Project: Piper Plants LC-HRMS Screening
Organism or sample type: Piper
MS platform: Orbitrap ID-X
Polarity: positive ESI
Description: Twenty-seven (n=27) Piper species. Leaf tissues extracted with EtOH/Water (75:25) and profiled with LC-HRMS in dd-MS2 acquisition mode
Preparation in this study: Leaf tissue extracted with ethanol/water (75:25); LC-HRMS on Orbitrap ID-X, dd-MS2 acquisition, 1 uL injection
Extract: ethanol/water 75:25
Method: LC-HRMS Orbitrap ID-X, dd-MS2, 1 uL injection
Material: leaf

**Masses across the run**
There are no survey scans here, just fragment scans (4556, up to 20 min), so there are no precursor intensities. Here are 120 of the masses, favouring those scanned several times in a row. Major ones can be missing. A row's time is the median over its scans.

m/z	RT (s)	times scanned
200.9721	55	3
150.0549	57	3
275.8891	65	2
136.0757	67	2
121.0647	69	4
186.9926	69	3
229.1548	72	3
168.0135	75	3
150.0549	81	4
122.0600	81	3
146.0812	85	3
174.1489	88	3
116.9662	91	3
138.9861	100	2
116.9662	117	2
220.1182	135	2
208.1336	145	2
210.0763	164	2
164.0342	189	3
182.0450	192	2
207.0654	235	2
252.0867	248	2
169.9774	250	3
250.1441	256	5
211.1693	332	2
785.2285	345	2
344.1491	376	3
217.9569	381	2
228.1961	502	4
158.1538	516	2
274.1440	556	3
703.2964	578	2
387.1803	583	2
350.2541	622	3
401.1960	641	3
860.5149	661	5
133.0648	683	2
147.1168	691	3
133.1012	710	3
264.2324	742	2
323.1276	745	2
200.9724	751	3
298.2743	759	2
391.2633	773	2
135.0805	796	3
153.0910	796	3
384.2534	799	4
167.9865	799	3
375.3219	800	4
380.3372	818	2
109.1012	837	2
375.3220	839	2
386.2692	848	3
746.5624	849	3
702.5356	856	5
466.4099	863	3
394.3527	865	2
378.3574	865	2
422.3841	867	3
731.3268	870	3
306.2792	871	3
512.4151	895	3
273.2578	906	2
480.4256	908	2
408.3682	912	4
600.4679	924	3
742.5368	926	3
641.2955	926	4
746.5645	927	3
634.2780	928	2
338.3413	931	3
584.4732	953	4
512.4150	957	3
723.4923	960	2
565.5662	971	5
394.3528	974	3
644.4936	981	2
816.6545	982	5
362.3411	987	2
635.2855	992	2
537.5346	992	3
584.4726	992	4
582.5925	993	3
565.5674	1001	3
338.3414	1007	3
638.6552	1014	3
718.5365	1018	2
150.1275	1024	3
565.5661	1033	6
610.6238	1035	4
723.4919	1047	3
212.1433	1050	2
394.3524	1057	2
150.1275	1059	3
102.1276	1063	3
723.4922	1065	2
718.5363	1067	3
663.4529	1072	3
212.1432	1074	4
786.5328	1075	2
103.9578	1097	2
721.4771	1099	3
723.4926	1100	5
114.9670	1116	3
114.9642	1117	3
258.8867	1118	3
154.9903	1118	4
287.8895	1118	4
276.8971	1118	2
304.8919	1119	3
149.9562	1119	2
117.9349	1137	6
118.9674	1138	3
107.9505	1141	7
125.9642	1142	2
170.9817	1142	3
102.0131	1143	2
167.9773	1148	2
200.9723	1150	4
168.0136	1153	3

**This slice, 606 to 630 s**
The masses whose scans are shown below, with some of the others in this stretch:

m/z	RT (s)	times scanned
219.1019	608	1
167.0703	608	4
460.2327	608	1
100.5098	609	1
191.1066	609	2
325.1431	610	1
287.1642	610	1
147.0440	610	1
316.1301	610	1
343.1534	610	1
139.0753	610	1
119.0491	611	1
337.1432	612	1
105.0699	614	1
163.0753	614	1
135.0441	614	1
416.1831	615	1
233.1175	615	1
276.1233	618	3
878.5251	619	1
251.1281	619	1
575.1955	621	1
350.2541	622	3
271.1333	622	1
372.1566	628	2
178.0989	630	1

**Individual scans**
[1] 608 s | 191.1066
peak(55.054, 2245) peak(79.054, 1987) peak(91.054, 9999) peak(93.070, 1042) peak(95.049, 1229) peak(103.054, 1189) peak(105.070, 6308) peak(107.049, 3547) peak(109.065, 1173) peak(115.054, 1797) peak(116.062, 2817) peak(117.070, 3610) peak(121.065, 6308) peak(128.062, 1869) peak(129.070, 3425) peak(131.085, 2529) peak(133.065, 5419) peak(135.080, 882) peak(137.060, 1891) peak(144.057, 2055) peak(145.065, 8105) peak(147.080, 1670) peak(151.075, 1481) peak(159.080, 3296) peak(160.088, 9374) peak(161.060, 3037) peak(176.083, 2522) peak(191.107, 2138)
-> Fragments: 145.065 C10H9O+, 105.070 C8H9+, 91.054 C7H7+. Composition C12H15O2+; not identified further.

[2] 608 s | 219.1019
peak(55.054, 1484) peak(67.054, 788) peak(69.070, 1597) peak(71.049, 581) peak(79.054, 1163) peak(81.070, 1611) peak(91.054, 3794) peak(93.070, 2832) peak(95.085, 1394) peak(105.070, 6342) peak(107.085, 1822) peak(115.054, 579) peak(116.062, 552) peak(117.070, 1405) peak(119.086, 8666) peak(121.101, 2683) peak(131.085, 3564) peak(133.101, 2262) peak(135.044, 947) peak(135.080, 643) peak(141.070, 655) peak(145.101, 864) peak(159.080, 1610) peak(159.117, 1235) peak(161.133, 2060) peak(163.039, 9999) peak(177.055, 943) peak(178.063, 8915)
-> Fragments: 163.039 C9H7O3+, 119.086 C9H11+, 105.070 C8H9+, 91.054 C7H7+. Composition C13H15O3+; not identified further.

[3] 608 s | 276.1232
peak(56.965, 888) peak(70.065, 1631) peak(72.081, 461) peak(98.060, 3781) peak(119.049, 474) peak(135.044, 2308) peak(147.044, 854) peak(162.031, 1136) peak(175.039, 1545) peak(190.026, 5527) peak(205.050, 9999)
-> Assigned product ions: 205.050 C11H9O4+, 135.044 C8H7O2+, 98.060 C5H8NO+. Likely formula C15H17NO4 ([M+H]+, ion C15H18NO4+).
Ranked candidates for C15H17NO4 [M+H]+:
  COc1cc2c(cc1C=CC(=O)N1CCCC1)OCO2: 49%
  COc1cc(C=CC(=O)N2CCCC2)cc2c1OCO2: 5%
  something else: 46%

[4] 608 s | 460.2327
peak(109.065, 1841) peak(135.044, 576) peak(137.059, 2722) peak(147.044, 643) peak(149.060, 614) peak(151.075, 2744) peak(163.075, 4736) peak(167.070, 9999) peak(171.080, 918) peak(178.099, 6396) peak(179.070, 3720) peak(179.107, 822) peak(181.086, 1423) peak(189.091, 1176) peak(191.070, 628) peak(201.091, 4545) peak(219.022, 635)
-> Fragments: 167.070 C9H11O3+, 163.075 C10H11O2+. Composition C25H34NO7+; not identified further.

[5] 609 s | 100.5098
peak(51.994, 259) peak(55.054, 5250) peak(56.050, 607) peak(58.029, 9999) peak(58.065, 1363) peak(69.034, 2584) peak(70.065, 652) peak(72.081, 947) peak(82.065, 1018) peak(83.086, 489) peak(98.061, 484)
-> No confident match or formula.

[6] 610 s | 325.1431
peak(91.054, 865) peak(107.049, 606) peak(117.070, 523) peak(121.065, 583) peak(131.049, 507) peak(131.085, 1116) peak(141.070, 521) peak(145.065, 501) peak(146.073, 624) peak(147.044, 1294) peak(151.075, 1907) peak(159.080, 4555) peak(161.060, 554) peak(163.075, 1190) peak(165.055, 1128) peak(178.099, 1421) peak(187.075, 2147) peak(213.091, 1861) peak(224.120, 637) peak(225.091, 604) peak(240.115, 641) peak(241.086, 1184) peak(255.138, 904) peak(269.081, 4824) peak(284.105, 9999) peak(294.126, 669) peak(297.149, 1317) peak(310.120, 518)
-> Assigned ions: 269.081 C16H13O4+, 159.080 C11H11O+. Composition C20H21O4+; not identified further.

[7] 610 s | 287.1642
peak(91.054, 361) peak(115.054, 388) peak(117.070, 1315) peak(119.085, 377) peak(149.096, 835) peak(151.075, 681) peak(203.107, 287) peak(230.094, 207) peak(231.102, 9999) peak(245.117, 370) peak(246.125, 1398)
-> Assigned ions: 231.102 C14H15O3+, 151.075 C9H11O2+, 149.096 C10H13O+, 117.070 C9H9+. Composition C18H23O3+; not identified further.

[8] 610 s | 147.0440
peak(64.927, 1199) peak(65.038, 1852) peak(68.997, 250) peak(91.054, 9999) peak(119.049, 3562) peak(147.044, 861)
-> Peaks explained: 119.049 C8H7O+, 91.054 C7H7+. Composition C9H7O2+; not identified further.

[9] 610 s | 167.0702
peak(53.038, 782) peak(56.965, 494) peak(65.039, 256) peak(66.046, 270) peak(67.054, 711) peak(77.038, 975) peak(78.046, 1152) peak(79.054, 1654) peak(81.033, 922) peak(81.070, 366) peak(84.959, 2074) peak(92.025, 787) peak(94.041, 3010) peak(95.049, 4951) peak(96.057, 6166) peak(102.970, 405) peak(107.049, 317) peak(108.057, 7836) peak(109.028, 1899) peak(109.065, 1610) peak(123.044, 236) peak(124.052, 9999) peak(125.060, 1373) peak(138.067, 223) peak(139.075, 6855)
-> Neutral losses: CO (carbon monoxide) to 139.075. [M+H]+ of C9H10O3. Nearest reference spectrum 3,4-Dimethoxybenzaldehyde, COc1ccc(C=O)cc1OC; the fit is partial, so an isomer is as likely. Class: Benzenoids / Benzene and substituted derivatives.

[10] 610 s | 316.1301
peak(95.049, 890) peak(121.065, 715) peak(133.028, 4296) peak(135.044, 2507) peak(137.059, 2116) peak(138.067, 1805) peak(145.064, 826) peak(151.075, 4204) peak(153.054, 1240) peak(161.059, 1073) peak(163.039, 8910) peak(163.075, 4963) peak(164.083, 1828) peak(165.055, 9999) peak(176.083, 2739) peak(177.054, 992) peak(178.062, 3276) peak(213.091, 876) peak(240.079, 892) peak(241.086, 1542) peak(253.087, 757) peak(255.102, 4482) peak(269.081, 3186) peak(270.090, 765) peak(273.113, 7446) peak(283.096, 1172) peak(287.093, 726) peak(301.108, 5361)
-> Likely calcium adduct ion: CaC12H24N2O5+.

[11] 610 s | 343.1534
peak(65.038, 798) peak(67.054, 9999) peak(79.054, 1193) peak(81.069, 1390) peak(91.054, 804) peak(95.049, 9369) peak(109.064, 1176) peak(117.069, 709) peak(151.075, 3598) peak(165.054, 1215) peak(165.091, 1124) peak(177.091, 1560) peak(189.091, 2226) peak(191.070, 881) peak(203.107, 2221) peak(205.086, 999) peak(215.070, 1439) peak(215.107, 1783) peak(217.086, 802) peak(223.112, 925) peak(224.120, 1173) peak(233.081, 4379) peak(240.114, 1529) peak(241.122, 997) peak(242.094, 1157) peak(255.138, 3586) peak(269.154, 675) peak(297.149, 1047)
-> Fragment formulas: 95.049 C6H7O+, 67.054 C5H7+. Composition C20H23O5+; not identified further.

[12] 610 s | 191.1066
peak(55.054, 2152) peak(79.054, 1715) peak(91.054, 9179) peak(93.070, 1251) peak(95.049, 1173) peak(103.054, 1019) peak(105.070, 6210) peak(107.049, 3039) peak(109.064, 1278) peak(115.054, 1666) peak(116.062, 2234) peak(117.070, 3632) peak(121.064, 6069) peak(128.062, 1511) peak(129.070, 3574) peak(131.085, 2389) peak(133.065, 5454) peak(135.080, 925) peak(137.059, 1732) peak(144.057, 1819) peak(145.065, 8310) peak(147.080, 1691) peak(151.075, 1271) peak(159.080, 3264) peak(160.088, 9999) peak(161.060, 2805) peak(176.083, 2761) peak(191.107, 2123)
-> Fragment formulas: 145.065 C10H9O+, 121.064 C8H9O+, 105.070 C8H9+, 91.054 C7H7+. Composition C12H15O2+; not identified further.

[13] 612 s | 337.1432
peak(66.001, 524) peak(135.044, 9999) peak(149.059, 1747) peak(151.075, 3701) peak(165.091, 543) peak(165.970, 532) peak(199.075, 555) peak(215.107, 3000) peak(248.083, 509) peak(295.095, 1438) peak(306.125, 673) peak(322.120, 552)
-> Peaks explained: 215.107 C14H15O2+, 151.075 C9H11O2+, 135.044 C8H7O2+. Composition C21H21O4+; not identified further.

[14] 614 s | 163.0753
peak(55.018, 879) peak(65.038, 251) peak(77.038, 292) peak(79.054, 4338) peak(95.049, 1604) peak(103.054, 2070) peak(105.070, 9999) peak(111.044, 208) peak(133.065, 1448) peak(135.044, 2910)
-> Fragment formulas: 135.044 C8H7O2+, 105.070 C8H9+, 79.054 C6H7+. Composition C10H11O2+; not identified further.

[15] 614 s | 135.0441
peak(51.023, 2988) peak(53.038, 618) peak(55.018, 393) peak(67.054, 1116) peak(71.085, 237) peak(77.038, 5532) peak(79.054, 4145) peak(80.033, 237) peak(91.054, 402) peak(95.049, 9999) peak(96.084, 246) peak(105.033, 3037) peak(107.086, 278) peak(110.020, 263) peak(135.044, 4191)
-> Fragments: 79.054 C6H7+, 77.038 C6H5+. Composition C8H7O2+; not identified further.

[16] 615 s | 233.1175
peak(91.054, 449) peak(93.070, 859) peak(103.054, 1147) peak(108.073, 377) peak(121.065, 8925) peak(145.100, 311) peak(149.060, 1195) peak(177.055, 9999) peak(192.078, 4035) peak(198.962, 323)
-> Fragments: 177.055 C10H9O3+, 149.060 C9H9O2+, 121.065 C8H9O+, 103.054 C8H7+. Composition C14H17O3+; not identified further.

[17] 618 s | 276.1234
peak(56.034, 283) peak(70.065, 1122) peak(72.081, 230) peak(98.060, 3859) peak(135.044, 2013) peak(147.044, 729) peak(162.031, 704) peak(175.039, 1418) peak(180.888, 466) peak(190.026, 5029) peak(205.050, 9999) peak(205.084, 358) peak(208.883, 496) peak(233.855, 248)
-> Fragments: 205.050 C11H9O4+, 135.044 C8H7O2+, 98.060 C5H8NO+. Likely formula C15H17NO4 ([M+H]+, ion C15H18NO4+).
Ranked candidates for C15H17NO4 [M+H]+:
  COc1cc2c(cc1C=CC(=O)N1CCCC1)OCO2: 49%
  COc1cc(C=CC(=O)N2CCCC2)cc2c1OCO2: 5%
  something else: 46%

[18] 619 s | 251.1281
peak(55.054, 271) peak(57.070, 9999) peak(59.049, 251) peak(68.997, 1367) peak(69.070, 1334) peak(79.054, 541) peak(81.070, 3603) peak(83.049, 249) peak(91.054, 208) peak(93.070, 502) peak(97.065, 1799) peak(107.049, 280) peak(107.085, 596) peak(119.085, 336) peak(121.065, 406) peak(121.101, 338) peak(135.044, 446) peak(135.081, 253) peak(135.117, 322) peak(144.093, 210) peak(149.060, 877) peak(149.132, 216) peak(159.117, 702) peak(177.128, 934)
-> Peaks explained: 81.070 C6H9+, 57.070 C4H9+. Likely formula C14H18O4 ([M+H]+, ion C14H19O4+).
Ranked candidates for C14H18O4 [M+H]+:
  3,6-ditert-butylfuro[3,2-b]furan-2,5-dione, CC(C)(C)C1=C2OC(=O)C(C(C)(C)C)=C2OC1=O: 10%
  1,4-ditert-butylfuro[3,4-c]furan-3,6-dione, CC(C)(C)C1=C2C(=O)OC(C(C)(C)C)=C2C(=O)O1: 7%
  C=CC1(C)COC(=O)C12OC(C(C)CC)=CC2=O: 6%
  something else: 77%

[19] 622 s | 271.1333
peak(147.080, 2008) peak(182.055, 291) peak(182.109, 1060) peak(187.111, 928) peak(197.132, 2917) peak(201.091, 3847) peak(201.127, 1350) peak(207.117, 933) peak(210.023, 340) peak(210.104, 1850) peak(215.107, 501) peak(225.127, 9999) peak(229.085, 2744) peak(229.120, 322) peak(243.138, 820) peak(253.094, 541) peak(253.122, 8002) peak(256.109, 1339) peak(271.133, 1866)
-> Peaks explained: 253.122 C17H17O2+, 225.127 C16H17O+, 201.091 C13H13O2+, 197.132 C15H17+. Composition C17H19O3+; not identified further.

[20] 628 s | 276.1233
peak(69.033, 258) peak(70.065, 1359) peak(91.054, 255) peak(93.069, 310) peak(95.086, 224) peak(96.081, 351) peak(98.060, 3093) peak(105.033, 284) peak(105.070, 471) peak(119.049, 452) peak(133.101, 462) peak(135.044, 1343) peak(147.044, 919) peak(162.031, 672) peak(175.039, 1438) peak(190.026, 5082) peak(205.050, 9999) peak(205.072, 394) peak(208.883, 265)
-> Assigned product ions: 205.050 C11H9O4+, 175.039 C10H7O3+, 98.060 C5H8NO+. Likely formula C15H17NO4 ([M+H]+, ion C15H18NO4+).
Ranked candidates for C15H17NO4 [M+H]+:
  COc1cc2c(cc1C=CC(=O)N1CCCC1)OCO2: 49%
  COc1cc(C=CC(=O)N2CCCC2)cc2c1OCO2: 5%
  something else: 46%

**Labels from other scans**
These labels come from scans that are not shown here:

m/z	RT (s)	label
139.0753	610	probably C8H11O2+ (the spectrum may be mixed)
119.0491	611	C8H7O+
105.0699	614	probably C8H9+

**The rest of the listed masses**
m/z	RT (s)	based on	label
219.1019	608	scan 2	C13H15O3+
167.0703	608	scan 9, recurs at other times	tentatively 3,4-Dimethoxybenzaldehyde or an isomer, C9H10O3 [M+H]+ (perhaps background, or a peak's tail)
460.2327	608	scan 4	C25H34NO7+
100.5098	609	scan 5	unknown
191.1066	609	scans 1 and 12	C12H15O2+
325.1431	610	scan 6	C20H21O4+
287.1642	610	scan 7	C18H23O3+
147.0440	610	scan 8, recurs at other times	C9H7O2+ (perhaps background, or a peak's tail)
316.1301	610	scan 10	probably a calcium adduct ion
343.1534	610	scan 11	C20H23O5+
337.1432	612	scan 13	C21H21O4+
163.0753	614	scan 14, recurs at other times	C10H11O2+ (perhaps background, or a peak's tail)
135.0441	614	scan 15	C8H7O2+
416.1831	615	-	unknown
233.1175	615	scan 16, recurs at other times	C14H17O3+ (perhaps background, or a peak's tail)
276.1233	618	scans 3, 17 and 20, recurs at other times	probably C15H17NO4 [M+H]+ (perhaps background, or a peak's tail)
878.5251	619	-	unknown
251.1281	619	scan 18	probably C14H18O4 [M+H]+
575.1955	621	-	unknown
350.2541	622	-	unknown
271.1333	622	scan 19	C17H19O3+
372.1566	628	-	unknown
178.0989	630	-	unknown